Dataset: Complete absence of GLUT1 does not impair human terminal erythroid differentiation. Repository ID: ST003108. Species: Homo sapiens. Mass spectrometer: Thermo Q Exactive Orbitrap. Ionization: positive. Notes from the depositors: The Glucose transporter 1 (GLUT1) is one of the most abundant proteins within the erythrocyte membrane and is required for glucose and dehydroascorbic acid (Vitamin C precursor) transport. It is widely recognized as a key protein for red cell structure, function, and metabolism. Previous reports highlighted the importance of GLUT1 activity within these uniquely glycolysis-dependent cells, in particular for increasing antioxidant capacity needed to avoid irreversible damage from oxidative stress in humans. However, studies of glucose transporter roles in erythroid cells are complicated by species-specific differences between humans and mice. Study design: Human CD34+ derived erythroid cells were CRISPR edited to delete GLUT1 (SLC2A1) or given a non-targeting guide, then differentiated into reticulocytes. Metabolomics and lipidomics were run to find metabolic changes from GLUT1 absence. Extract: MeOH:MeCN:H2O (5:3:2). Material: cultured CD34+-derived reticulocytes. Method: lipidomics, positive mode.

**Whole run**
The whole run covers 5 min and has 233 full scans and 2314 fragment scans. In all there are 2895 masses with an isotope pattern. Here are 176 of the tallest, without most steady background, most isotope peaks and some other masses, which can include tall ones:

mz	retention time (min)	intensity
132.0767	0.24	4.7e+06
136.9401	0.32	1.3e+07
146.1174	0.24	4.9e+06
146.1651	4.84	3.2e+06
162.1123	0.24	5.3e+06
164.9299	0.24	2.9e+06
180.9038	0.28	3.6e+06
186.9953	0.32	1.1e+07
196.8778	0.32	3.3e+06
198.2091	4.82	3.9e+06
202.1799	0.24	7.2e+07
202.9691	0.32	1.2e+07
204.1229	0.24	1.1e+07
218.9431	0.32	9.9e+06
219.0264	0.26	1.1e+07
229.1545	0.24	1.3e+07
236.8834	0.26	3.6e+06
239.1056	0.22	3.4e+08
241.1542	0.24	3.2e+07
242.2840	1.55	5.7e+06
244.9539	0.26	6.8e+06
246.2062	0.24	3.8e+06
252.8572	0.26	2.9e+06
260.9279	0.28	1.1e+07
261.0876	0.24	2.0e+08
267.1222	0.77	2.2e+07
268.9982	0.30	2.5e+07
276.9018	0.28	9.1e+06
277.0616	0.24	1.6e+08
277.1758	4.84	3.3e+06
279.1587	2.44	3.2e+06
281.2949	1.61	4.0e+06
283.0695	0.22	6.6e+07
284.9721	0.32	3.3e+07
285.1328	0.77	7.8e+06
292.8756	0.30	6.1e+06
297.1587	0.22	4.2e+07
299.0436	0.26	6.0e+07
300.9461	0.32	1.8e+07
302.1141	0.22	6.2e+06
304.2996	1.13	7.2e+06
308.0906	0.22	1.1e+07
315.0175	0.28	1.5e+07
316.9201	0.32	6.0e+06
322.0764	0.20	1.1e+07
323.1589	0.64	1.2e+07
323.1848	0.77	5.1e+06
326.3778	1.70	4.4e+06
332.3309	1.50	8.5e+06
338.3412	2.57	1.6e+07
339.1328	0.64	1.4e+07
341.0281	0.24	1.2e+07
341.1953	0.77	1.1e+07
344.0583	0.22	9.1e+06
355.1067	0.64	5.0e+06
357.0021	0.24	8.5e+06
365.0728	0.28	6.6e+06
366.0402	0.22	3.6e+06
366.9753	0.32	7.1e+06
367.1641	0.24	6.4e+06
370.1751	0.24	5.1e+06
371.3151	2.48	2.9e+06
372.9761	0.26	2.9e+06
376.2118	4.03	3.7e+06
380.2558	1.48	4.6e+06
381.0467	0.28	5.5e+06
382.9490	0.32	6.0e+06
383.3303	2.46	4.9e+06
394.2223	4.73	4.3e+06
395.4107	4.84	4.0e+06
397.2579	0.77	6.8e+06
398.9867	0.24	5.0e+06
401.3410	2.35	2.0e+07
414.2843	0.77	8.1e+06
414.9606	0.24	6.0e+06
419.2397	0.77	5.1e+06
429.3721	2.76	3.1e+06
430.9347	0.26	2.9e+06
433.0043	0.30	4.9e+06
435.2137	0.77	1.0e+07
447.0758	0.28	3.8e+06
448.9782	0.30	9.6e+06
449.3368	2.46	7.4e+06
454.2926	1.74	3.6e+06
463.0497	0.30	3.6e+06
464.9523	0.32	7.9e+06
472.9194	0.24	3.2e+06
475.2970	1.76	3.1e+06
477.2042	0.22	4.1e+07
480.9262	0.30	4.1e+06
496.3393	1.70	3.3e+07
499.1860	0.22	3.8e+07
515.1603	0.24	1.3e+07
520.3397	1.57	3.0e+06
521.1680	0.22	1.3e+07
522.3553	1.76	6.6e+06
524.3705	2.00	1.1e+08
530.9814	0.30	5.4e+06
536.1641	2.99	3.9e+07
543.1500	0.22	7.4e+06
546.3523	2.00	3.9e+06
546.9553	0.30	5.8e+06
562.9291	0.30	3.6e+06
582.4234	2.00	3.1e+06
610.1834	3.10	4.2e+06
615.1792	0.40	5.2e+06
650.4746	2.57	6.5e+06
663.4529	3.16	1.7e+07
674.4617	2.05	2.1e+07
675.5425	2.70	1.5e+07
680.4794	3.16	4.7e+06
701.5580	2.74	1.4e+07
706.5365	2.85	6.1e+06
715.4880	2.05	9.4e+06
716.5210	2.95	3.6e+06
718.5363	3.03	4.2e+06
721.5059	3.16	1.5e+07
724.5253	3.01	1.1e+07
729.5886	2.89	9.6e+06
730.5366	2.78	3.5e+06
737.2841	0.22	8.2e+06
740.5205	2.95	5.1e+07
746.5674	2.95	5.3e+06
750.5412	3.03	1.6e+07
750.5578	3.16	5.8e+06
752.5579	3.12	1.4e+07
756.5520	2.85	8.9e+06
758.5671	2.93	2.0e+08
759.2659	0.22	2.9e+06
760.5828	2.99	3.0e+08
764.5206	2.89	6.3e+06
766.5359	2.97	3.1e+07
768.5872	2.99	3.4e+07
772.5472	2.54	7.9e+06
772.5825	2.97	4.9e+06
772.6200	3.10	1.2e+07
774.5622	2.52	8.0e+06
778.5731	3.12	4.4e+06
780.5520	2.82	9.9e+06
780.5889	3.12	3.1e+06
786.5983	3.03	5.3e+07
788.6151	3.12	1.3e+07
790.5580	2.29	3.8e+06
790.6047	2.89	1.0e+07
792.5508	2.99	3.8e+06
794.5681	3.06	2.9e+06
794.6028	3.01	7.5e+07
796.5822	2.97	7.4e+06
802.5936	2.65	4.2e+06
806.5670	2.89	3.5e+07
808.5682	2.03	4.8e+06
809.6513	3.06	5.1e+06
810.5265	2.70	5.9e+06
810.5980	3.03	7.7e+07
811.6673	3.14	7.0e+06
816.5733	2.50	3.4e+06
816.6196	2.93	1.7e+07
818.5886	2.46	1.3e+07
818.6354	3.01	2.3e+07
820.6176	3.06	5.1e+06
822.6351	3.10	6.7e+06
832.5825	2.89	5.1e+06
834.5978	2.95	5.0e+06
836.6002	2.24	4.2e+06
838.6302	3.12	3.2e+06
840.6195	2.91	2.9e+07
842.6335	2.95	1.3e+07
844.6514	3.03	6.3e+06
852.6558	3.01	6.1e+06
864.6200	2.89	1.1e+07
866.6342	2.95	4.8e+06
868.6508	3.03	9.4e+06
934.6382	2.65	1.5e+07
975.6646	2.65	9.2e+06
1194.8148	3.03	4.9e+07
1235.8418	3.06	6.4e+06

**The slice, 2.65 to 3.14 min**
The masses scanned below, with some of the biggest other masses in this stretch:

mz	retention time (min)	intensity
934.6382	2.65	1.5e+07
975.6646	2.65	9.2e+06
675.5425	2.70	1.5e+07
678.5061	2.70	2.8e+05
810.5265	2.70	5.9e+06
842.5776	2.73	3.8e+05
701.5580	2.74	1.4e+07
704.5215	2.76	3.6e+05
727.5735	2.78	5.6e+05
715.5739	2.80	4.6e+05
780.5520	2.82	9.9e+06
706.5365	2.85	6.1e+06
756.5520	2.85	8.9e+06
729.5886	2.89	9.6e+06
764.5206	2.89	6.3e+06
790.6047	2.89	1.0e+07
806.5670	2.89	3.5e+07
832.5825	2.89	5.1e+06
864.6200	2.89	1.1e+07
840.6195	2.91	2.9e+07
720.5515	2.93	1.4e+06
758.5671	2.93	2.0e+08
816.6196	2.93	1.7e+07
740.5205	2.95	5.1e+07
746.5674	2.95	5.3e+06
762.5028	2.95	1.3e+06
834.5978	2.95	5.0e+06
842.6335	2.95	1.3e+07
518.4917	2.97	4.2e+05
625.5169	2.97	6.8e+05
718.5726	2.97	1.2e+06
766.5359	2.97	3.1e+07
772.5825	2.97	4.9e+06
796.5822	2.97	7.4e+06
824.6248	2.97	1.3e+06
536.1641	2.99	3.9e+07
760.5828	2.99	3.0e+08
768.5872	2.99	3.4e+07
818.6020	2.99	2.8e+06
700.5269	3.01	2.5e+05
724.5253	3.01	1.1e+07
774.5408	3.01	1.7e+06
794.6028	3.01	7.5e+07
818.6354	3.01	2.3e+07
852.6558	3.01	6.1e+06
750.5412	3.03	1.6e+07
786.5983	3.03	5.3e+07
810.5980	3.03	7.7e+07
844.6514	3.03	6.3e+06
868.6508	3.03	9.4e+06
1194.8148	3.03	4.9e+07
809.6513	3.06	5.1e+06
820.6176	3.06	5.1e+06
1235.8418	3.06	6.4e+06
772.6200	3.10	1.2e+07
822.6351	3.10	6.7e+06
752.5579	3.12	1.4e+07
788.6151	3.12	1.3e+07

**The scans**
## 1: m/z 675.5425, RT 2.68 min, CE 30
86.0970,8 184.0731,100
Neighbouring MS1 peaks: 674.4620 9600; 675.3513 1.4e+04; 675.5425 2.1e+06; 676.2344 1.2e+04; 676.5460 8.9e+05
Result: SM 32:1;O2, C37H75N2O6P, [M+H]+; sphingomyelin by its class-specific fragments.
Assigned peaks: m/z 86.0970 C5H12N+ | m/z 184.0731 C5H15NO4P+

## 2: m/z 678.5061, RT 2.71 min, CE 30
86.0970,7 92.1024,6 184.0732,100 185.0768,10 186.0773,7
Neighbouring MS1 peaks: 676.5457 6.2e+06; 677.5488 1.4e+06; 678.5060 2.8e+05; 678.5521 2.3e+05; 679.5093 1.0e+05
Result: Fragments are those of a phosphatidylcholine. Mass fits PC 28:0, C36H72NO8P, as [M+H]+. Sum composition; the individual chains are not resolved.
Assigned peaks: m/z 86.0970 C5H12N+ | m/z 184.0732 C5H15NO4P+

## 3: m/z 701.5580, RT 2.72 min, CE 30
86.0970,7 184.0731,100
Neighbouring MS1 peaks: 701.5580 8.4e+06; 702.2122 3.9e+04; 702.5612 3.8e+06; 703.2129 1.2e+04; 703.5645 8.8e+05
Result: Lipid: SM 34:2;O2 (C39H77N2O6P, [M+H]+).
Assigned peaks: m/z 86.0970 C5H12N+ | m/z 184.0731 C5H15NO4P+

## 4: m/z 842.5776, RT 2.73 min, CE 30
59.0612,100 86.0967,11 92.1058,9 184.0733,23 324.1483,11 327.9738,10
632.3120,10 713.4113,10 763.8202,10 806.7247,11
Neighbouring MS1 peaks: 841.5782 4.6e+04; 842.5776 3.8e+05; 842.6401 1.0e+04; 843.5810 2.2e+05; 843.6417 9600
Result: Formula: undetermined. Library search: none.

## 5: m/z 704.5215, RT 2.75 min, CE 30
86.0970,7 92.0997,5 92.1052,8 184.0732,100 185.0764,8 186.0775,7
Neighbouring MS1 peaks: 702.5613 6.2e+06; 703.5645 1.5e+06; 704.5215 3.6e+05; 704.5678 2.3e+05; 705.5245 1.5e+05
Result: Lipid: PC 30:1 (C38H74NO8P, [M+H]+). Sum composition; the individual chains are not resolved.
Assigned peaks: m/z 86.0970 C5H12N+ | m/z 184.0732 C5H15NO4P+

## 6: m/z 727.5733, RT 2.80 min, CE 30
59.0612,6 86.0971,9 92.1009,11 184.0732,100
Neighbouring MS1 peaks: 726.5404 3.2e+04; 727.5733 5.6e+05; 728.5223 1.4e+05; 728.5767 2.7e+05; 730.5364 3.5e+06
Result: [M+H]+ of SM 36:3;O2, C41H79N2O6P (rule-based lipid annotation).
Assigned peaks: m/z 59.0612 C2H7N2+ | m/z 86.0971 C5H12N+ | m/z 184.0732 C5H15NO4P+

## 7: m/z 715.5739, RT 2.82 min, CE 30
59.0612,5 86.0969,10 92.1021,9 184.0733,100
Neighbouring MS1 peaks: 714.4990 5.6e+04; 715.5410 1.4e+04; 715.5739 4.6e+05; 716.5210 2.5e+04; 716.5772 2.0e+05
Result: Level 3: SM 35:2;O2 | C40H79N2O6P | [M+H]+. Only the total of carbons and double bonds is known.
Assigned peaks: m/z 59.0612 C2H7N2+ | m/z 86.0969 C5H12N+ | m/z 184.0733 C5H15NO4P+

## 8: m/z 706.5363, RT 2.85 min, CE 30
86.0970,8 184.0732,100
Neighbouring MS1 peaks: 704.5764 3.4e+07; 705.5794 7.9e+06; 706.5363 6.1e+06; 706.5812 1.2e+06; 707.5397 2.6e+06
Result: [M+H]+ of PC 30:0, C38H76NO8P (rule-based lipid annotation).
Assigned peaks: m/z 86.0970 C5H12N+ | m/z 184.0732 C5H15NO4P+

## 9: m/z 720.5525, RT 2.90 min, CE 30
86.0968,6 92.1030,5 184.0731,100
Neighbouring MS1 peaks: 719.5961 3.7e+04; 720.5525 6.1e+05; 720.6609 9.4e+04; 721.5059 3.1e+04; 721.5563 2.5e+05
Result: phosphatidylcholine; PC 31:0; C39H78NO8P; [M+H]+.
Assigned peaks: m/z 86.0968 C5H12N+ | m/z 184.0731 C5H15NO4P+

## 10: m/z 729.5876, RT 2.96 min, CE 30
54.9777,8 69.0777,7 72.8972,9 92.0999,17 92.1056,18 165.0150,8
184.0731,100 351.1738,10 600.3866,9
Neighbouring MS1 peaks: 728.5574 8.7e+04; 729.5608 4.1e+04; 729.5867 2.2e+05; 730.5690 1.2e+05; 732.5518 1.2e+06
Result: Lipid: SM 36:2;O2 (C41H81N2O6P, [M+H]+).
Assigned peaks: m/z 184.0731 C5H15NO4P+ | m/z 351.1738 C19H28O4P+

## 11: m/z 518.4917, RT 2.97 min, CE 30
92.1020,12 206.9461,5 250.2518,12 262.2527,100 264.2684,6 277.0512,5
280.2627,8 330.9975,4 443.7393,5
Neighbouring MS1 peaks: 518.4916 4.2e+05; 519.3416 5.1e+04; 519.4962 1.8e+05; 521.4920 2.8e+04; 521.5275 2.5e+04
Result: Ion formula probably C34H64NO2+. This scan alone may not settle the call. Confidence 0.89.
Assigned peaks: m/z 262.2527 C18H32N+ | m/z 264.2684 C18H34N+

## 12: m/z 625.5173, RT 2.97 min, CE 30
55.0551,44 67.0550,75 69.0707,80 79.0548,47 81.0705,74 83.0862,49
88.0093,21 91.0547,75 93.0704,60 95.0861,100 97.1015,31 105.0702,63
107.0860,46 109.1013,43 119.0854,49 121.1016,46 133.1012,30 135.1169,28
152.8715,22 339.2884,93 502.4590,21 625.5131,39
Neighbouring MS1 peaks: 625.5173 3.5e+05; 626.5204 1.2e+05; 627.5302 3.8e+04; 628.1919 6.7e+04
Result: Likely formula C41H70O5 ([M+H-H2O]+, ion C41H69O4+). Confidence 0.89. Class: Glycerolipids.
Assigned peaks: m/z 55.0551 C4H7+ | m/z 67.0550 C5H7+ | m/z 69.0707 C5H9+ | m/z 79.0548 C6H7+ | m/z 81.0705 C6H9+ | m/z 83.0862 C6H11+ | m/z 91.0547 C7H7+ | m/z 93.0704 C7H9+ | m/z 95.0861 C7H11+ | m/z 97.1015 C7H13+ | m/z 105.0702 C8H9+ | m/z 107.0860 C8H11+ | m/z 109.1013 C8H13+ | m/z 119.0854 C9H11+ | m/z 121.1016 C9H13+ | m/z 133.1012 C10H13+ | m/z 135.1169 C10H15+

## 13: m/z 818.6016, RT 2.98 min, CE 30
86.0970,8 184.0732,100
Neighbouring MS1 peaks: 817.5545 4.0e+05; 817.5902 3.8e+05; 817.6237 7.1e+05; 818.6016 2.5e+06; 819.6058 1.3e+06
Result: Likely formula C48H84NO7P ([M+H]+, ion C48H85NO7P+). Confidence 0.90.
Assigned peaks: m/z 86.0970 C5H12N+ | m/z 184.0732 C5H15NO4P+

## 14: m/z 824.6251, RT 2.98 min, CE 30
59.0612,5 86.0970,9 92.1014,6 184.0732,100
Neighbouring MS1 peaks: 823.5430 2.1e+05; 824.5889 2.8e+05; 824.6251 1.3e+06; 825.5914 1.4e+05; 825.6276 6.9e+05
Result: Formula: undetermined. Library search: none.

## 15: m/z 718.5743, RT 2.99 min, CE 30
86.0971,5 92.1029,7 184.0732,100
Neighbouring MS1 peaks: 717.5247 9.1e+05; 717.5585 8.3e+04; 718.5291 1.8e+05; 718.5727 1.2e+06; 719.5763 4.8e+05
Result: Level 3: PC O-32:1 | C40H80NO7P | [M+H]+.
Assigned peaks: m/z 86.0971 C5H12N+ | m/z 184.0732 C5H15NO4P+

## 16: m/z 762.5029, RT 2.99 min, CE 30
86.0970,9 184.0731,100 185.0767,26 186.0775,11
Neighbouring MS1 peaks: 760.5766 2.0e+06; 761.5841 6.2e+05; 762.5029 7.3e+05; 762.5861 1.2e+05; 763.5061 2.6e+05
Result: Ion formula probably C41H74NNaO8P+. Confidence 0.78.
Assigned peaks: m/z 86.0970 C5H12N+

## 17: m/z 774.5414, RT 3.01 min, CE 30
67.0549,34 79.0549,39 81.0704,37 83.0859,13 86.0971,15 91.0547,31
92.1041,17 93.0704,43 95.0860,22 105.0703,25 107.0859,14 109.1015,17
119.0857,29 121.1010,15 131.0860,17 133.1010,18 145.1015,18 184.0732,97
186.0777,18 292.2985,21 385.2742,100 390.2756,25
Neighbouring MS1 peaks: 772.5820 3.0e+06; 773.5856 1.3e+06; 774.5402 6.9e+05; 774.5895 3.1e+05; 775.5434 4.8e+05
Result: Ion formula probably C45H77NO7P+. Confidence 0.80. Class: Glycerophospholipids.
Assigned peaks: m/z 67.0549 C5H7+ | m/z 79.0549 C6H7+ | m/z 81.0704 C6H9+ | m/z 83.0859 C6H11+ | m/z 86.0971 C5H12N+ | m/z 91.0547 C7H7+ | m/z 93.0704 C7H9+ | m/z 95.0860 C7H11+ | m/z 105.0703 C8H9+ | m/z 107.0859 C8H11+ | m/z 109.1015 C8H13+ | m/z 119.0857 C9H11+ | m/z 121.1010 C9H13+ | m/z 131.0860 C10H11+ | m/z 133.1010 C10H13+ | m/z 145.1015 C11H13+ | m/z 184.0732 C5H15NO4P+

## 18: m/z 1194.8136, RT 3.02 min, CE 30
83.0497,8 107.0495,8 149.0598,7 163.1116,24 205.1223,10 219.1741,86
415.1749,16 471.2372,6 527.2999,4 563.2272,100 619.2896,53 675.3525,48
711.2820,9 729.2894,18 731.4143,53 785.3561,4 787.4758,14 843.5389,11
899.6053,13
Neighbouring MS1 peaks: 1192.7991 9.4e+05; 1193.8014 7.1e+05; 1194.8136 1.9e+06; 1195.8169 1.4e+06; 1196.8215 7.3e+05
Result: Ion formula probably C73H112NO12+.

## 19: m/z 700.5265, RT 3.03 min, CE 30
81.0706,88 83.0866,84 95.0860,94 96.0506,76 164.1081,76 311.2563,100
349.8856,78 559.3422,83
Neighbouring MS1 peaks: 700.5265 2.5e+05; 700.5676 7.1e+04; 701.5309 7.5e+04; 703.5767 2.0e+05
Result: Ion formula probably C39H75NO7P+. Confidence 0.80.
Assigned peaks: m/z 81.0706 C6H9+ | m/z 83.0866 C6H11+ | m/z 95.0860 C7H11+ | m/z 164.1081 C10H14NO+

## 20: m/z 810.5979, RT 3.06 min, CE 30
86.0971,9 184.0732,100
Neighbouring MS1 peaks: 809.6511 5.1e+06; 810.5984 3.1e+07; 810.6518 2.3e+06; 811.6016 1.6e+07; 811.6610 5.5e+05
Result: Level 3: PC 38:4 | C46H84NO8P | [M+H]+. Only the total of carbons and double bonds is known.
Assigned peaks: m/z 86.0971 C5H12N+ | m/z 184.0732 C5H15NO4P+

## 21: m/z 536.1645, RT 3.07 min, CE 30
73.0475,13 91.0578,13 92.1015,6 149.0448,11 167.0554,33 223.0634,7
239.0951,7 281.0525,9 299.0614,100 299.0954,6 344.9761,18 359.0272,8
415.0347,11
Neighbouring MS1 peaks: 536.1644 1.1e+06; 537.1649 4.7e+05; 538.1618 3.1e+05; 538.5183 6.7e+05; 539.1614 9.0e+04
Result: Reads as siloxane background ion. Confidence 0.95.

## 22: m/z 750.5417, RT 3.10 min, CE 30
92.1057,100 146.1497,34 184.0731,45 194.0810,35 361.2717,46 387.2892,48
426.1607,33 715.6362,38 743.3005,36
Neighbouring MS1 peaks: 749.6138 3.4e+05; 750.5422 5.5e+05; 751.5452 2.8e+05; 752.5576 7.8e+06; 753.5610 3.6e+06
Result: Composition C41H78NNaO7P+; not identified further. This ion alone may not settle the call. Some main peaks are unassigned, so the spectrum may be mixed.

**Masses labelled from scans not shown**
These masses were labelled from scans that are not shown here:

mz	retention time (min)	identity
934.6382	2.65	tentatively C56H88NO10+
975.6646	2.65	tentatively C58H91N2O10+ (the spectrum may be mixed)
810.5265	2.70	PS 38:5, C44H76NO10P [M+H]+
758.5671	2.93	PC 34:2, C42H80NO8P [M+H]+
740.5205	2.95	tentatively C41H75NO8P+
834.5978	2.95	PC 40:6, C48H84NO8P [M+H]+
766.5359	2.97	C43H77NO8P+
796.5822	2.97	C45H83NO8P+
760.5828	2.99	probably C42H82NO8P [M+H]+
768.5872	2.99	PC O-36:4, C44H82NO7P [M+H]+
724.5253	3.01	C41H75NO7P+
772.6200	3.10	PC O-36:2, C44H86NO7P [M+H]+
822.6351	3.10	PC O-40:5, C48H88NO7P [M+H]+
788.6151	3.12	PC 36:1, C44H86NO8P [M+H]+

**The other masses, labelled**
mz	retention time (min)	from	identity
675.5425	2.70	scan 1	SM 32:1;O2, C37H75N2O6P [M+H]+
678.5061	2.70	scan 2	PC 28:0, C36H72NO8P [M+H]+
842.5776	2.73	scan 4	not assigned
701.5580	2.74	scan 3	SM 34:2;O2, C39H77N2O6P [M+H]+
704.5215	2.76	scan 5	PC 30:1, C38H74NO8P [M+H]+
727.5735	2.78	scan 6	SM 36:3;O2, C41H79N2O6P [M+H]+
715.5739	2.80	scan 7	SM 35:2;O2, C40H79N2O6P [M+H]+
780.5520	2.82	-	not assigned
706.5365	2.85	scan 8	PC 30:0, C38H76NO8P [M+H]+
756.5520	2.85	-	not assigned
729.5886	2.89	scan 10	SM 36:2;O2, C41H81N2O6P [M+H]+
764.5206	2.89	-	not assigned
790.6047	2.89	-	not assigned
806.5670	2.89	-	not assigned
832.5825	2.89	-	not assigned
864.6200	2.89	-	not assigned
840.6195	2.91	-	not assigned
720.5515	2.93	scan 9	PC 31:0, C39H78NO8P [M+H]+
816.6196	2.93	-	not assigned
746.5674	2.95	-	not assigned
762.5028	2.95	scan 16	tentatively C41H74NNaO8P+
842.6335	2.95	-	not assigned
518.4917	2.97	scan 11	tentatively C34H64NO2+
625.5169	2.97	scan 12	probably C41H70O5 [M+H-H2O]+
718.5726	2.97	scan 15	PC O-32:1, C40H80NO7P [M+H]+
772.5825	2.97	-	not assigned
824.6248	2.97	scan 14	not assigned
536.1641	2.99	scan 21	probably a siloxane background ion
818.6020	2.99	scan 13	probably C48H84NO7P [M+H]+
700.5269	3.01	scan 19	tentatively C39H75NO7P+
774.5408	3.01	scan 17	tentatively C45H77NO7P+
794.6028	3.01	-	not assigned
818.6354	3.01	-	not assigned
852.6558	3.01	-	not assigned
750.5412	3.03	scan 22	probably C41H78NNaO7P+ (the spectrum may be mixed)
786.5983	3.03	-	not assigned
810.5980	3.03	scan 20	PC 38:4, C46H84NO8P [M+H]+
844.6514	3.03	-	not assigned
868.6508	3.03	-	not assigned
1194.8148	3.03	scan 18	tentatively C73H112NO12+
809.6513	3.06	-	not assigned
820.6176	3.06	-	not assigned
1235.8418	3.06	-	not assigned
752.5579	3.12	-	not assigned